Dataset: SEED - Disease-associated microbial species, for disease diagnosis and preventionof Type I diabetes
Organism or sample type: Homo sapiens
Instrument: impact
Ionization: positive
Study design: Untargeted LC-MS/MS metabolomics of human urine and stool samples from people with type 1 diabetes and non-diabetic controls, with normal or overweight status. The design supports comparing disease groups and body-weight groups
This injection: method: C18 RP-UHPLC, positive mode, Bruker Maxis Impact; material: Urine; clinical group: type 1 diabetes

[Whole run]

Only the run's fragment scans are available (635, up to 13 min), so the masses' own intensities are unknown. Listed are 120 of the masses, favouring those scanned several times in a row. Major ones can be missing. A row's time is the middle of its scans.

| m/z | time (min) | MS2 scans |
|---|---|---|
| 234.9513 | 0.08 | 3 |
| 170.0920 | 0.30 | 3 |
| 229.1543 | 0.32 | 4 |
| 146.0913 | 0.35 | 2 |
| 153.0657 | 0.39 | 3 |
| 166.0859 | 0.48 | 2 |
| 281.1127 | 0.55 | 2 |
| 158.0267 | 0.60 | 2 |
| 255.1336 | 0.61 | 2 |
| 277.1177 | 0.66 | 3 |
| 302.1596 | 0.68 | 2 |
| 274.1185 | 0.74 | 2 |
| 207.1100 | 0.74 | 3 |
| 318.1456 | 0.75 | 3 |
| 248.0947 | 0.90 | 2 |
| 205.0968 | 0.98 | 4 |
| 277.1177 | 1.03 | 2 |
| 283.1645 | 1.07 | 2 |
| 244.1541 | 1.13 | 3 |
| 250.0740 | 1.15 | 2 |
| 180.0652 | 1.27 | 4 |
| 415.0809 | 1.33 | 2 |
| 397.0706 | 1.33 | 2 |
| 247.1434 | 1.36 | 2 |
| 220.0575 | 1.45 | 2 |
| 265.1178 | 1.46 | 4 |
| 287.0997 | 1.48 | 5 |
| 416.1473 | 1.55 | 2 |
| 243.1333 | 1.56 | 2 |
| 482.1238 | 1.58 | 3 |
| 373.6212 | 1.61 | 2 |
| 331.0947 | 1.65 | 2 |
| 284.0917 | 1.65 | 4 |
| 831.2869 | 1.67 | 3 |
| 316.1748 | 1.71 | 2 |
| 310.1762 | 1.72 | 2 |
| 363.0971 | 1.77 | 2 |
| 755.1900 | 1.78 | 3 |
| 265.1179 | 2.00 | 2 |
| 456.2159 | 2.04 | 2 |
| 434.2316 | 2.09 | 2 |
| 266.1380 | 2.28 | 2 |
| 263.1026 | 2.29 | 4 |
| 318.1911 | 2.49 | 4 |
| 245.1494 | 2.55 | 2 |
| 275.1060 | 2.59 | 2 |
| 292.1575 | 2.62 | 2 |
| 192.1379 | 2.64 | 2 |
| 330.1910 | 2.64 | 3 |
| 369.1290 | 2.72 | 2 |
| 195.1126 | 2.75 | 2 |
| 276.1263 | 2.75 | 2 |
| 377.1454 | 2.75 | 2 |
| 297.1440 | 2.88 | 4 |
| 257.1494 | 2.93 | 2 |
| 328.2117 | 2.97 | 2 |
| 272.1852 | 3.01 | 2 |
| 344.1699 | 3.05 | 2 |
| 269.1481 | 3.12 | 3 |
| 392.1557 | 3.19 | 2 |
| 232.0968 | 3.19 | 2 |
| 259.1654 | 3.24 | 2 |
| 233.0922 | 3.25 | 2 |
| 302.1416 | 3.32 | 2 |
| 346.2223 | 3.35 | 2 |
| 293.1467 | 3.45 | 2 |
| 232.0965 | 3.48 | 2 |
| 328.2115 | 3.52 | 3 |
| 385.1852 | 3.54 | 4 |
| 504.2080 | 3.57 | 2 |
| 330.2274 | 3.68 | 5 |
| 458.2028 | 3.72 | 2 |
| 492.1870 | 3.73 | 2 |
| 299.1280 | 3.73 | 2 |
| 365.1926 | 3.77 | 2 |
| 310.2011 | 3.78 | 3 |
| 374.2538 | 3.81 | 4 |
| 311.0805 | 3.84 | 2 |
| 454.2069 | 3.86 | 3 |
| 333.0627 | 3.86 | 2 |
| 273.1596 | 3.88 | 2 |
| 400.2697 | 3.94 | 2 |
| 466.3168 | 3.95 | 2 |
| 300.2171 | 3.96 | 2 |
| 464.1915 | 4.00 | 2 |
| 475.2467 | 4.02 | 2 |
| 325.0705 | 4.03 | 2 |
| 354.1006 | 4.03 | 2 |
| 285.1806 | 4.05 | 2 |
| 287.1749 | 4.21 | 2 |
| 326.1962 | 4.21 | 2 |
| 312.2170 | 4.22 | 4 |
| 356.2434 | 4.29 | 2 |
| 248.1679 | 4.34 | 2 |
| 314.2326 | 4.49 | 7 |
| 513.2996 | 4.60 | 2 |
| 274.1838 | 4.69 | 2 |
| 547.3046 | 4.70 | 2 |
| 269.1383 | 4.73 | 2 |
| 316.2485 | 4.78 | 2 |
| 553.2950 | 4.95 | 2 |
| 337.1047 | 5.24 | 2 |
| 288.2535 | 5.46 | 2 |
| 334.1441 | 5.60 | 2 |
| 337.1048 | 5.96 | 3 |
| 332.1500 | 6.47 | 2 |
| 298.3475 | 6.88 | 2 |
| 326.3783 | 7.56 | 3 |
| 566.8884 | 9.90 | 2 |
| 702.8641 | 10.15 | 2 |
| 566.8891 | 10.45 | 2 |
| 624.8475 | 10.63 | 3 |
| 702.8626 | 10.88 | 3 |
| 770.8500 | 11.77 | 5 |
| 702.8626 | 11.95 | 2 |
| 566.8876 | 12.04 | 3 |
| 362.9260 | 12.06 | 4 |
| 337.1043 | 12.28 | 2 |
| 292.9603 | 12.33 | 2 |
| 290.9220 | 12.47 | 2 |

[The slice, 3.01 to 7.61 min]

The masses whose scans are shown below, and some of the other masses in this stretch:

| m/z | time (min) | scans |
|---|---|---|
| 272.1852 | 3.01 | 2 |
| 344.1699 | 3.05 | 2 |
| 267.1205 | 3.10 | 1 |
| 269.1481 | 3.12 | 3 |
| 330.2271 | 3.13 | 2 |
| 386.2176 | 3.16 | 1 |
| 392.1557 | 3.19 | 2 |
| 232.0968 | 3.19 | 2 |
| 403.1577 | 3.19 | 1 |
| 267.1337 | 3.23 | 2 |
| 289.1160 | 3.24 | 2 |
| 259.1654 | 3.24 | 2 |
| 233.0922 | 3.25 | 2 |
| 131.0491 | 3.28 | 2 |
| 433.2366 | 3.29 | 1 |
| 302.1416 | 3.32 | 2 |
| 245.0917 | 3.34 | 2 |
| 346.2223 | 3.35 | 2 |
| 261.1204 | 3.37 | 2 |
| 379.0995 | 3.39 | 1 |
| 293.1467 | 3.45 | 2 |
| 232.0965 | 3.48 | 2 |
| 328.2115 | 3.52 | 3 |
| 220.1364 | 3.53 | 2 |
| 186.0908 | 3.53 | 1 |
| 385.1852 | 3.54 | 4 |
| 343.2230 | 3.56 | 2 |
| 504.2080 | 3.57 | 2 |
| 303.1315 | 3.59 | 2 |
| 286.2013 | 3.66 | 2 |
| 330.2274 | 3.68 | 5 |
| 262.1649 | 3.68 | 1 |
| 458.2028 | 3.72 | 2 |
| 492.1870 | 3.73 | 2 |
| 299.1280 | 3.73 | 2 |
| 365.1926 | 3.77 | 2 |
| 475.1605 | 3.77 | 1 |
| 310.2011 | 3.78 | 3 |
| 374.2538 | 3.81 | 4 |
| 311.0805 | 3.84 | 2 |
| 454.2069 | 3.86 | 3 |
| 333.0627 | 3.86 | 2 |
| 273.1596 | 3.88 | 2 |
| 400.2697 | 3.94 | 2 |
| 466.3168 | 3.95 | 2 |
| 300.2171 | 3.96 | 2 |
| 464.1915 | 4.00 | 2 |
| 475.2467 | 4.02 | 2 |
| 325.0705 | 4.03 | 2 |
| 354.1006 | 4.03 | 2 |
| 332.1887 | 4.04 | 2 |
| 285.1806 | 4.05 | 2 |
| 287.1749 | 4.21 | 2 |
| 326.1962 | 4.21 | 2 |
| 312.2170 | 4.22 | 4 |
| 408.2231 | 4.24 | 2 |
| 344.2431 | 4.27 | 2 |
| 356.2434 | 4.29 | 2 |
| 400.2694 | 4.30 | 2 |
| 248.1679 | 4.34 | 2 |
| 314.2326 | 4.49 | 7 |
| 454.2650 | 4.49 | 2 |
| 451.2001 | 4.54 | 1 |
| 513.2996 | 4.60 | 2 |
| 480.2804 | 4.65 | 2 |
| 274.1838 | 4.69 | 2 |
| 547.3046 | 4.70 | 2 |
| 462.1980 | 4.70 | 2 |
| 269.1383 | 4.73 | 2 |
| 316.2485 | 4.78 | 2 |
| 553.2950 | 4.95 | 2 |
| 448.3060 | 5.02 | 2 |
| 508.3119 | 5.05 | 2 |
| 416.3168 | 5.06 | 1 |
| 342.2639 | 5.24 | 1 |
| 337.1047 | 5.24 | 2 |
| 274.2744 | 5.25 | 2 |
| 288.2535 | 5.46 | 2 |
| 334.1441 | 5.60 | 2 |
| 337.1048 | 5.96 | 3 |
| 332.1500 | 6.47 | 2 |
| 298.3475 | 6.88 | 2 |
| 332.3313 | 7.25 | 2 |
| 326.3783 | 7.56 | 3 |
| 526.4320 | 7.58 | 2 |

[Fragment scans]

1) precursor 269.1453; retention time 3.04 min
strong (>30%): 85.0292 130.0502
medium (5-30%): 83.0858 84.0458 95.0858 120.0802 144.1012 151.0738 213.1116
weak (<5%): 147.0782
Unknown.

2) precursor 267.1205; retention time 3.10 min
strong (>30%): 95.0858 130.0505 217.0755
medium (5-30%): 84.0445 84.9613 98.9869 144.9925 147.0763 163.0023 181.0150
The ion is C12H20NaO5+. This ion alone may not settle the call. Much of the strong signal is not assigned to this ion.

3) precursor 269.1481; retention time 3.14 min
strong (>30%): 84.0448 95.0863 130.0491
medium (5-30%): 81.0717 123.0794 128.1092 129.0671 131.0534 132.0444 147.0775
Ion C13H21N2O4+, likely [M+H]+ of C13H20N2O4; structure open. Confidence 0.71. Class: Carboxylic acids and derivatives.
Peak assignments: 147.0775 = C5H11N2O3+ | 132.0444 = C8H6NO+ | 130.0491 = C5H8NO3+ | 95.0863 = C7H11+ | 84.0448 = C4H6NO+

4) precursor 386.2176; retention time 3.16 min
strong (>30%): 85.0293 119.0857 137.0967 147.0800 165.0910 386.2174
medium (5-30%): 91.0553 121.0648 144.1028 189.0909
Ion C19H32NO7+, likely [M+H]+ of C19H31NO7; structure open. Confidence 0.89. Class: Fatty Acyls.
Peak assignments: 386.2174 = precursor | 189.0909 = C12H13O2+ | 165.0910 = C10H13O2+ | 147.0800 = C10H11O+ | 144.1028 = C7H14NO2+ | 137.0967 = C9H13O+ | 121.0648 = C8H9O+ | 119.0857 = C9H11+ | 91.0553 = C7H7+ | 85.0293 = C4H5O2+

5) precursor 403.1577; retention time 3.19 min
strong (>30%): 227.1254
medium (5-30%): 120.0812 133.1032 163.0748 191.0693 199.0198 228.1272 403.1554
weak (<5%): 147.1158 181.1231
The ion is C16H28NaO10+. This scan alone may not settle the call. Confidence 0.93.
Peak assignments: 403.1554 = precursor | 227.1254 = C10H20NaO4+ | 191.0693 = C11H11O3+ | 181.1231 = C11H17O2+ | 163.0748 = C10H11O2+ | 147.1158 = C11H15+

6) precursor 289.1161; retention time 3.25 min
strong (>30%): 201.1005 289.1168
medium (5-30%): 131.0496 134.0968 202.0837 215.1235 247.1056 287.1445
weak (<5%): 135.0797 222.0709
Ion C13H18N2NaO4+, likely [M+Na]+ of C13H18N2O4; structure open. Confidence 0.90. Class: Carboxylic acids and derivatives.
Peak assignments: 289.1168 = precursor | 247.1056 = C11H16N2NaO3+ | 202.0837 = C10H13NNaO2+ | 201.1005 = C10H14N2NaO+ | 135.0797 = C9H11O+ | 134.0968 = C9H12N+ | 131.0496 = C9H7O+

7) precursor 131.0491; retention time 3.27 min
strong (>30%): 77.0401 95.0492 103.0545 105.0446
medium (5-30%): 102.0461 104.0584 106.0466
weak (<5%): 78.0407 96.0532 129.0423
Best ion formula, uncertain: C9H7O+. May be an in-source fragment.

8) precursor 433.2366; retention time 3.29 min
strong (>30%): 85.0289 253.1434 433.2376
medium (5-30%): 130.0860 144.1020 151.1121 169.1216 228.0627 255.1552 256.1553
Best ion formula, uncertain: C20H37N2O6S+. Confidence 0.74.
Peak assignments: 433.2376 = precursor | 256.1553 = C13H22NO4+ | 255.1552 = C9H23N2O6+ | 253.1434 = C14H21O4+ | 228.0627 = C10H12O6+• | 169.1216 = C10H17O2+ | 151.1121 = C10H15O+ | 144.1020 = C7H14NO2+ | 130.0860 = C6H12NO2+ | 85.0289 = C4H5O2+

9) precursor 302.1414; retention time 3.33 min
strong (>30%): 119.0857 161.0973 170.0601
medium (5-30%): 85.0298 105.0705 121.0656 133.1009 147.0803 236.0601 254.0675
Best ion formula, uncertain: C14H24NO4S+. This scan alone may not settle the call. Confidence 0.85.
Peak assignments: 170.0601 = C11H8NO+ | 147.0803 = C10H11O+ | 133.1009 = C10H13+ | 121.0656 = C8H9O+ | 119.0857 = C9H11+ | 105.0705 = C8H9+

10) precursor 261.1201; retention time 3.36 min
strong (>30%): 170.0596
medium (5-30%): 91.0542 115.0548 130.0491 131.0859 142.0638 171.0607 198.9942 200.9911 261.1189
Ion C12H18N2NaO3+, likely [M+Na]+ of C12H18N2O3; structure open. This ion alone may not settle the call. Confidence 0.78.
Peak assignments: 261.1189 = precursor | 170.0596 = C11H8NO+ | 142.0638 = C8H9NNa+ | 131.0859 = C10H11+ | 130.0491 = C5H8NO3+ | 115.0548 = C9H7+ | 91.0542 = C7H7+

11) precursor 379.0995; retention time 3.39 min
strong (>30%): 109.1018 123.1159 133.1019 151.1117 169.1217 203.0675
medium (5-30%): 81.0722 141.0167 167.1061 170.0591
Precursor loses C6H8O6 to 203.0675. Low-mass fragments fit 133.1019 C10H13+, 109.1018 C8H13+. Ranked ion formulas (unconfirmed): C16H20NaO9+, score 0.24.

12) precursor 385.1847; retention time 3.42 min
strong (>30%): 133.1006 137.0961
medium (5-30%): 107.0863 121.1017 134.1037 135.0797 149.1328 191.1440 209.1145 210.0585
Ion C19H29O8+, likely [M+H]+ of C19H28O8; structure open. Confidence 0.89. Class: Fatty Acyls.
Peak assignments: 191.1440 = C13H19O+ | 149.1328 = C11H17+ | 137.0961 = C9H13O+ | 135.0797 = C9H11O+ | 133.1006 = C10H13+ | 121.1017 = C9H13+ | 107.0863 = C8H11+
Candidates for C19H28O8 [M+H]+, with the chance of each: 13% CC1=CC(=O)CC(C)(C)C1C=CC(C)OC1OC(C(=O)O)C(O)C(O)C1O (in silico) | 87% something else

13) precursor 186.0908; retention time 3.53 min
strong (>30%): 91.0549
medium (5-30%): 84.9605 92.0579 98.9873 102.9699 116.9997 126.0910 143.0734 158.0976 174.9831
The ion is C12H12NO+. May be an in-source fragment. Confidence 0.93.
Peak assignments: 91.0549 = C7H7+

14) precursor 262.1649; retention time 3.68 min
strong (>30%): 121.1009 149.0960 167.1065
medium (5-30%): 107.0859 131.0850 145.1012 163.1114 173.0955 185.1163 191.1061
Ion C12H24NO5+, likely [M+NH4]+ of C12H20O5; structure open. Confidence 0.95.
Peak assignments: 191.1061 = C12H15O2+ | 185.1163 = C10H17O3+ | 173.0955 = C12H13O+ | 167.1065 = C10H15O2+ | 163.1114 = C11H15O+ | 149.0960 = C10H13O+ | 145.1012 = C11H13+ | 131.0850 = C10H11+ | 121.1009 = C9H13+ | 107.0859 = C8H11+

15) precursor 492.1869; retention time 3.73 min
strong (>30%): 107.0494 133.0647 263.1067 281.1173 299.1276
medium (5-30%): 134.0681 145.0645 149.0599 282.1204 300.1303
Tentatively Enterolactone 3''-glucuronide, O=C1OCC(Cc2cccc(OC3OC(C(=O)O)C(O)C(O)C3O)c2)C1Cc1cccc(O)c1 or a related isomer (C24H26O10, [M+NH4]+). Confidence 0.52. Class: Lignan glycosides.
Peak assignments: 299.1276 = C18H19O4+ | 281.1173 = C18H17O3+ | 263.1067 = C18H15O2+ | 149.0599 = C9H9O2+ | 145.0645 = C10H9O+ | 133.0647 = C9H9O+ | 107.0494 = C7H7O+
Candidates for C24H26O10 [M+NH4]+, with the chance of each: 26% Enterolactone 3''-glucuronide, O=C1OCC(Cc2cccc(OC3OC(C(=O)O)C(O)C(O)C3O)c2)C1Cc1cccc(O)c1 | 24% Enterolactone 3'-glucuronide, O=C1OCC(Cc2cccc(O)c2)C1Cc1cccc(OC2OC(C(=O)O)C(O)C(O)C2O)c1 | 50% something else

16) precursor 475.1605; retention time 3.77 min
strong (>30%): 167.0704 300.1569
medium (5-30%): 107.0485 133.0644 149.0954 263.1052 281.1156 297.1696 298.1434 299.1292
Elutes with scan 15, and the two masses fit one molecule, C24H26O10, as [M+NH4]+ there and [M+H]+ here. That would make the ion C24H27O10+.

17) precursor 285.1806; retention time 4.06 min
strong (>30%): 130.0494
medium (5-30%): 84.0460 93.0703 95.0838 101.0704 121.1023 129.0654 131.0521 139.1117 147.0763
The ion is C14H25N2O4+. Confidence 1.00.
Peak assignments: 147.0763 = C5H11N2O3+ | 139.1117 = C9H15O+ | 130.0494 = C5H8NO3+ | 129.0654 = C5H9N2O2+ | 121.1023 = C9H13+ | 101.0704 = C4H9N2O+ | 93.0703 = C7H9+

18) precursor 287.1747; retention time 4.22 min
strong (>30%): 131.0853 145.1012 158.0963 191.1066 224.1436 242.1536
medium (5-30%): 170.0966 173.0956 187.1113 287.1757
Precursor loses CH3NO to 242.1536. Ranked ion formulas (unconfirmed): C17H23N2O2+, score 0.62. The first would be C17H22N2O2 as [M+H]+. Under C17H23N2O2+: fragments: 242.1536 C16H20NO+, 224.1436 C16H18N+, 191.1066 C12H15O2+, 187.1113 C13H15O+, 173.0956 C12H13O+, 170.0966 C12H12N+, 158.0963 C11H12N+, 145.1012 C11H13+, 131.0853 C10H11+.

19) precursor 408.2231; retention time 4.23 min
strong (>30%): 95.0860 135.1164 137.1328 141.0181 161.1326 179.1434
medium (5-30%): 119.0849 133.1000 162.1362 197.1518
Ion C18H34NO9+, likely [M+NH4]+ of C18H30O9; structure open. Confidence 0.95.
Peak assignments: 179.1434 = C12H19O+ | 161.1326 = C12H17+ | 141.0181 = C6H5O4+ | 137.1328 = C10H17+ | 135.1164 = C10H15+ | 119.0849 = C9H11+ | 95.0860 = C7H11+

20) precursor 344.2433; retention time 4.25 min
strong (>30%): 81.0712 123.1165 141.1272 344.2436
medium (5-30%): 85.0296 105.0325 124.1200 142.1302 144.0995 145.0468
The ion is C18H34NO5+. Confidence 0.99.
Peak assignments: 344.2436 = precursor | 141.1272 = C9H17O+ | 123.1165 = C9H15+ | 105.0325 = C7H5O+

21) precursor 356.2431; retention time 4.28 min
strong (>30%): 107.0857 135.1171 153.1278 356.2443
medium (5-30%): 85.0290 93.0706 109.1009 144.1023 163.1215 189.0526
The ion is C19H34NO5+. Confidence 0.99.
Peak assignments: 356.2443 = precursor | 153.1278 = C10H17O+ | 144.1023 = C7H14NO2+ | 135.1171 = C10H15+ | 109.1009 = C8H13+ | 107.0857 = C8H11+ | 93.0706 = C7H9+ | 85.0290 = C4H5O2+

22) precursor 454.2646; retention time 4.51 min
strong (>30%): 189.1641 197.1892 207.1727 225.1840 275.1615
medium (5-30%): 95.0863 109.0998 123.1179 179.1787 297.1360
Ion C20H40NO10+, likely [M+NH4]+ of C20H36O10; structure open. Confidence 0.96. Class: Fatty Acyls.
Peak assignments: 225.1840 = C14H25O2+ | 197.1892 = C13H25O+ | 189.1641 = C14H21+ | 179.1787 = C13H23+ | 123.1179 = C9H15+ | 95.0863 = C7H11+

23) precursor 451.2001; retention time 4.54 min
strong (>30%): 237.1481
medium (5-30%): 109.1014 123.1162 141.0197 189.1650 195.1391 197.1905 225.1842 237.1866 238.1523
[M+H]+ of C20H36O7P2; best candidate, uncertain: Geranylgeranyl-PP, CC(C)=CCCC(C)=CCCC(C)=CCCC(C)=CCOP(=O)(O)OP(=O)(O)O. Confidence 0.56.
Peak assignments: 237.1481 = C14H21O3+ | 225.1842 = C14H25O2+ | 197.1905 = C13H25O+ | 195.1391 = C12H19O2+ | 189.1650 = C14H21+ | 123.1162 = C9H15+ | 109.1014 = C8H13+

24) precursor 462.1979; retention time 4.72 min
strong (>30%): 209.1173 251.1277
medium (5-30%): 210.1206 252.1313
Ion C20H32NO11+, likely [M+NH4]+ of C20H28O11; structure open. Confidence 0.99.
Peak assignments: 251.1277 = C14H19O4+ | 209.1173 = C12H17O3+

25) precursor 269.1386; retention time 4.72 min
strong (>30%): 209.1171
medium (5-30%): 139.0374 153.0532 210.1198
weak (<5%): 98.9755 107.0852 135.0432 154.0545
The ion is C14H21O5+. This ion alone may not settle the call. Confidence 0.97.
Peak assignments: 209.1171 = C12H17O3+ | 135.0432 = C8H7O2+

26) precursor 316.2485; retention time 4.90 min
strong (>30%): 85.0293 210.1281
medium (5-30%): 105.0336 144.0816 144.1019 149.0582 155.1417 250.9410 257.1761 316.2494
Lipid: CAR 10:0 (C17H33NO4, [M+H]+).
Peak assignments: 316.2494 = precursor | 257.1761 = C14H25O4+ | 144.1019 = C7H14NO2+ | 144.0816 = C10H10N+ | 105.0336 = C7H5O+ | 85.0293 = C4H5O2+

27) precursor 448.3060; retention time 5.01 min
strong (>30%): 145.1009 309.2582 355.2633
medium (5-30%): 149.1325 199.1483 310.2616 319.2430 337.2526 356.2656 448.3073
The ion is C26H42NO5+. Confidence 1.00. Class: Steroids and steroid derivatives.
Peak assignments: 448.3073 = precursor | 355.2633 = C24H35O2+ | 337.2526 = C24H33O+ | 319.2430 = C24H31+ | 309.2582 = C23H33+ | 199.1483 = C15H19+ | 149.1325 = C11H17+ | 145.1009 = C11H13+

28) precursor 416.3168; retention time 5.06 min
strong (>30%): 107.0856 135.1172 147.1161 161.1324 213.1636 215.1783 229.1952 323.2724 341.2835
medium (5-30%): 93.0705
The ion is C26H42NO3+. Confidence 1.00. Class: Steroids and steroid derivatives.
Peak assignments: 341.2835 = C24H37O+ | 323.2724 = C24H35+ | 229.1952 = C17H25+ | 215.1783 = C16H23+ | 213.1636 = C16H21+ | 161.1324 = C12H17+ | 147.1161 = C11H15+ | 135.1172 = C10H15+ | 107.0856 = C8H11+ | 93.0705 = C7H9+

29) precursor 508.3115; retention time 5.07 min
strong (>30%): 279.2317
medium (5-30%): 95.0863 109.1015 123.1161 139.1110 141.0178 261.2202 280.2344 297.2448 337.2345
Ion C24H46NO10+, likely [M+NH4]+ of C24H42O10; structure open. Confidence 0.97. Class: Fatty Acyls.
Peak assignments: 297.2448 = C21H31N+• | 279.2317 = C18H31O2+ | 261.2202 = C18H29O+ | 141.0178 = C6H5O4+ | 139.1110 = C9H15O+ | 123.1161 = C9H15+ | 109.1015 = C8H13+ | 95.0863 = C7H11+
Candidates for C24H42O10 [M+NH4]+, with the chance of each: 10% 12-Hydroxy-13-O-glucuronoside-octadec-9Z-enoate, CCCCCC(O)C(CC=CCCCCCCCC(=O)O)OC1OC(C(=O)O)C(O)C(O)C1O | 8% 9-Hydroxy-10-O-glucuronoside-12Z-octadecenoate, CCCCCC=CCC(OC1OC(C(=O)O)C(O)C(O)C1O)C(O)CCCCCCCC(=O)O | 8% 12-O-Glucuronoside-13-hydroxyoctadec-9Z-enoate, CCCCCC(OC1OC(C(=O)O)C(O)C(O)C1O)C(O)CC=CCCCCCCCC(=O)O | 7% 10-Hydroxy-octadec-12Z-enoate-9-glucuronide, CCCCCC=CCC(O)C(CCCCCCCC(=O)O)OC1OC(C(=O)O)C(O)C(O)C1O | 67% something else

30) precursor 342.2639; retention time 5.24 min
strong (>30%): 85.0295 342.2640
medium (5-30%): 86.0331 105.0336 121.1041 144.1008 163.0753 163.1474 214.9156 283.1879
acylcarnitine; CAR 12:1; C19H35NO4; [M+H]+.
Peak assignments: 342.2640 = precursor | 163.1474 = C12H19+ | 163.0753 = C10H11O2+ | 105.0336 = C7H5O+ | 85.0295 = C4H5O2+

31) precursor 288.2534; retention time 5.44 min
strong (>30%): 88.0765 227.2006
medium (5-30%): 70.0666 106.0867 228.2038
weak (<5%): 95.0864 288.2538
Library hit: Lauryl diethanolamide; C16H33NO3; [M+H]+; CCCCCCCCCCCC(=O)N(CCO)CCO. Chain isomers are possible.
Peak assignments: 288.2538 = precursor | 227.2006 = C14H27O2+ | 106.0867 = C4H12NO2+ | 95.0864 = C7H11+ | 88.0765 = C4H10NO+

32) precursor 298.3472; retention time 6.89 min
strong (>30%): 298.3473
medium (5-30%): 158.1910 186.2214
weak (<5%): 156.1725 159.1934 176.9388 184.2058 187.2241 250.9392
The ion is C20H44N+. Confidence 1.00. Class: Organonitrogen compounds.
Peak assignments: 298.3473 = precursor | 186.2214 = C12H28N+ | 184.2058 = C12H26N+ | 158.1910 = C10H24N+

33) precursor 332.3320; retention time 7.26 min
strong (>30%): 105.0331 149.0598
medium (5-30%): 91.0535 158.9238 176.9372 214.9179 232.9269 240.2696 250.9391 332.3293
Best ion formula, uncertain: C23H42N+. Much of the strong signal is not assigned to this ion.

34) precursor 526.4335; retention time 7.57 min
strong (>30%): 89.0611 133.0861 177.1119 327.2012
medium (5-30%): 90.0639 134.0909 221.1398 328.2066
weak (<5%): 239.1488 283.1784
Ion C27H60NO8+, likely [M+NH4]+ of C27H56O8; structure open. Confidence 0.97. Class: Organooxygen compounds.
Peak assignments: 327.2012 = C14H31O8+ | 239.1488 = C10H23O6+
Candidates for C27H56O8 [M+NH4]+, with the chance of each: 19% CCCCCCCCCCCCCOCCOCCOCCOCCOCCOCCOCCO | 10% CCCCCCCCCCCC(C)OCCOCCOCCOCCOCCOCCOCCO (in silico) | 71% something else

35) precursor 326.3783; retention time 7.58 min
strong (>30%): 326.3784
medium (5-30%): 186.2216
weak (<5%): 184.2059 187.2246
Didecyl-dimethylammonium, CCCCCCCCCC[N+](C)(C)CCCCCCCCCC or a close isomer (C22H48N, [M]+). Confidence 0.96. Class: Organonitrogen compounds.
Peak assignments: 326.3784 = precursor | 186.2216 = C12H28N+ | 184.2059 = C12H26N+

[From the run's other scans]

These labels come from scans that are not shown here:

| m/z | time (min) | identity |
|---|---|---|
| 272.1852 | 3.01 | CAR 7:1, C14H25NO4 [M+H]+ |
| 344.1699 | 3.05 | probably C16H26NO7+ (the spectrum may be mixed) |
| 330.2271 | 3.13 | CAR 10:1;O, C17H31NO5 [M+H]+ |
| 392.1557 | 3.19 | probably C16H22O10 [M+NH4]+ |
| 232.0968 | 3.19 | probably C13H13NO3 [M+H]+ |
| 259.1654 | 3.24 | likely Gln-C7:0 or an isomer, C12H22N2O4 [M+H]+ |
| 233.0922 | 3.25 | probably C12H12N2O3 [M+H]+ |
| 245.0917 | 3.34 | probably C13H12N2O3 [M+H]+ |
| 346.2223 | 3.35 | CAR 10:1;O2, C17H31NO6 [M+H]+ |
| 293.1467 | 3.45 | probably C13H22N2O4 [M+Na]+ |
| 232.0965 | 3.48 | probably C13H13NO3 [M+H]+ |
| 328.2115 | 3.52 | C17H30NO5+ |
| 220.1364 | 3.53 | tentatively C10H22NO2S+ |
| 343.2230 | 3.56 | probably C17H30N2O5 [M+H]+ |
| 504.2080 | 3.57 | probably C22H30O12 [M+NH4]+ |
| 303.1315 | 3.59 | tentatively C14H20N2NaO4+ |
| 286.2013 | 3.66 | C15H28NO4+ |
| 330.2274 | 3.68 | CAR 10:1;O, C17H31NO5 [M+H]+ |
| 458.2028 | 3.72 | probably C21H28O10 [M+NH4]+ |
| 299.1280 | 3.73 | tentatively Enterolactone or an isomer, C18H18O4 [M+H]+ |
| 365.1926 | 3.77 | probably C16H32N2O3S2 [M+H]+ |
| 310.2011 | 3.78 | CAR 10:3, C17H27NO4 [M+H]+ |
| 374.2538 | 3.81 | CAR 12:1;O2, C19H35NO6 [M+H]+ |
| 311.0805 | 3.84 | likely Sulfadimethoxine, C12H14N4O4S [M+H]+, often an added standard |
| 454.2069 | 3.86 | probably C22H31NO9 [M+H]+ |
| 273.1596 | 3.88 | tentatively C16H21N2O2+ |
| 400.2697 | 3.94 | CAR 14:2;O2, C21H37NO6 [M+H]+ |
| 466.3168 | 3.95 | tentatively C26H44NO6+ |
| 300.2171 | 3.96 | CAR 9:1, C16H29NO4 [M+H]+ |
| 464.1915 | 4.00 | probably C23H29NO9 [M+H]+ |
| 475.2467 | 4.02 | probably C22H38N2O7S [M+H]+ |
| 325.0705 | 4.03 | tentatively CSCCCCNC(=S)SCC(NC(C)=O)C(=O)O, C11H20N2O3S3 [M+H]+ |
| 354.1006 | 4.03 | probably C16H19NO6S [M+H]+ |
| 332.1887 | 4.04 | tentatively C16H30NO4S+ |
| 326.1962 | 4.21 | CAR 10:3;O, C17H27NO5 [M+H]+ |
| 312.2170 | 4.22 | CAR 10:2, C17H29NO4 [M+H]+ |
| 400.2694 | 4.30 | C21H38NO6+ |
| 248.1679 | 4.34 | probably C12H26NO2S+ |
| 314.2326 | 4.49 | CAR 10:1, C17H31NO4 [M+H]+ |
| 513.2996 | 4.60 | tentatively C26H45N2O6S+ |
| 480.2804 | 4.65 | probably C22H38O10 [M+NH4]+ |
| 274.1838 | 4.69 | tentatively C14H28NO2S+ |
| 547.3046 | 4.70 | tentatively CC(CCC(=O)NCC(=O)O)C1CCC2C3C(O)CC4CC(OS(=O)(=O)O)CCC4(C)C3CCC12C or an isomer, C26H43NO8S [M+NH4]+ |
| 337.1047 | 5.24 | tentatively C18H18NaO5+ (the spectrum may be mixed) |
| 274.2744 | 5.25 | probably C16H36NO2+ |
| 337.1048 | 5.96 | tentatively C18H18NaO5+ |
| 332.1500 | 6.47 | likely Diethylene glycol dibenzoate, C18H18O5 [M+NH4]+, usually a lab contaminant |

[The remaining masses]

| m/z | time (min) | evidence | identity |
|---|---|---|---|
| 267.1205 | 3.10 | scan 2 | probably C12H20NaO5+ (the spectrum may be mixed) |
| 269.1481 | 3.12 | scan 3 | probably C13H20N2O4 [M+H]+ |
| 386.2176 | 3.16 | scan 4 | probably C19H31NO7 [M+H]+ |
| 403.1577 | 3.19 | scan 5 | probably C16H28NaO10+ |
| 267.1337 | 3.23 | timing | probably [M+H]+ of the molecule that gives 289.1160 (C13H18N2O4) |
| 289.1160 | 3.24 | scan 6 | probably C13H18N2O4 [M+Na]+ |
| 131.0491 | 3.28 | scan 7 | tentatively C9H7O+ |
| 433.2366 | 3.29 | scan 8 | tentatively C20H37N2O6S+ |
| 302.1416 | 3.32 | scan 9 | tentatively C14H24NO4S+ |
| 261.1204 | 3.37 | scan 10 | probably C12H18N2O3 [M+Na]+ |
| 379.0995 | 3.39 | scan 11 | unknown |
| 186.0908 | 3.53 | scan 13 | probably C12H12NO+ |
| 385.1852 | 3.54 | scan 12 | probably C19H28O8 [M+H]+ |
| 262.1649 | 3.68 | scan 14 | probably C12H20O5 [M+NH4]+ |
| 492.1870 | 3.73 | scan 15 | tentatively Enterolactone 3''-glucuronide or an isomer, C24H26O10 [M+NH4]+ |
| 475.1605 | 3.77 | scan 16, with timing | probably [M+H]+ of the molecule that gives 492.1870 (tentatively Enterolactone 3''-glucuronide or an isomer) |
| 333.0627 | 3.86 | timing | probably [M+Na]+ of the molecule that gives 311.0805 (likely Sulfadimethoxine), often an added standard |
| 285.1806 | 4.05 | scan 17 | C14H25N2O4+ |
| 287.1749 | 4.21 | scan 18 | unknown |
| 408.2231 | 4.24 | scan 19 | probably C18H30O9 [M+NH4]+ |
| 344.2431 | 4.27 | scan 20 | C18H34NO5+ |
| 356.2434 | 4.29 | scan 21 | C19H34NO5+ |
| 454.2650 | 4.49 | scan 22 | probably C20H36O10 [M+NH4]+ |
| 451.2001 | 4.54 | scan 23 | tentatively Geranylgeranyl-PP, C20H36O7P2 [M+H]+ |
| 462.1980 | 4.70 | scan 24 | probably C20H28O11 [M+NH4]+ |
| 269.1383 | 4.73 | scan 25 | probably C14H21O5+ |
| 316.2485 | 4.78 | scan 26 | CAR 10:0, C17H33NO4 [M+H]+ |
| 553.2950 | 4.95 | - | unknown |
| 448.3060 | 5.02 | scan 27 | C26H42NO5+ |
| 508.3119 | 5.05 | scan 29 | probably C24H42O10 [M+NH4]+ |
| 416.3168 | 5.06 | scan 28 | C26H42NO3+ |
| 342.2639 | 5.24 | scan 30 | CAR 12:1, C19H35NO4 [M+H]+ |
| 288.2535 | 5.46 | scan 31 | putatively Lauryl diethanolamide or an isomer, C16H33NO3 [M+H]+, usually a lab contaminant |
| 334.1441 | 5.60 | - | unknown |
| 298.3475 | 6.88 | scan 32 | C20H44N+ |
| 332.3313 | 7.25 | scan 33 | tentatively C23H42N+ (the spectrum may be mixed) |
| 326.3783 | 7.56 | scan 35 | Didecyl-dimethylammonium or an isomer, C22H48N [M]+, usually a lab contaminant |
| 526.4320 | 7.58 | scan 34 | probably C27H56O8 [M+NH4]+ |

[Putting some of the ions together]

- At 3.24 min, 2 masses probably come from one molecule, C13H18N2O4: 289.1160 [M+Na]+ and 267.1337 [M+H]+.
- At 3.73 min, 2 masses probably come from one molecule, tentatively Enterolactone 3''-glucuronide or an isomer (C24H26O10): 492.1870 [M+NH4]+ and 475.1605 [M+H]+.
- At 3.84 min, 2 masses probably come from one molecule, likely Sulfadimethoxine (C12H14N4O4S), often an added standard: 311.0805 [M+H]+ and 333.0627 [M+Na]+.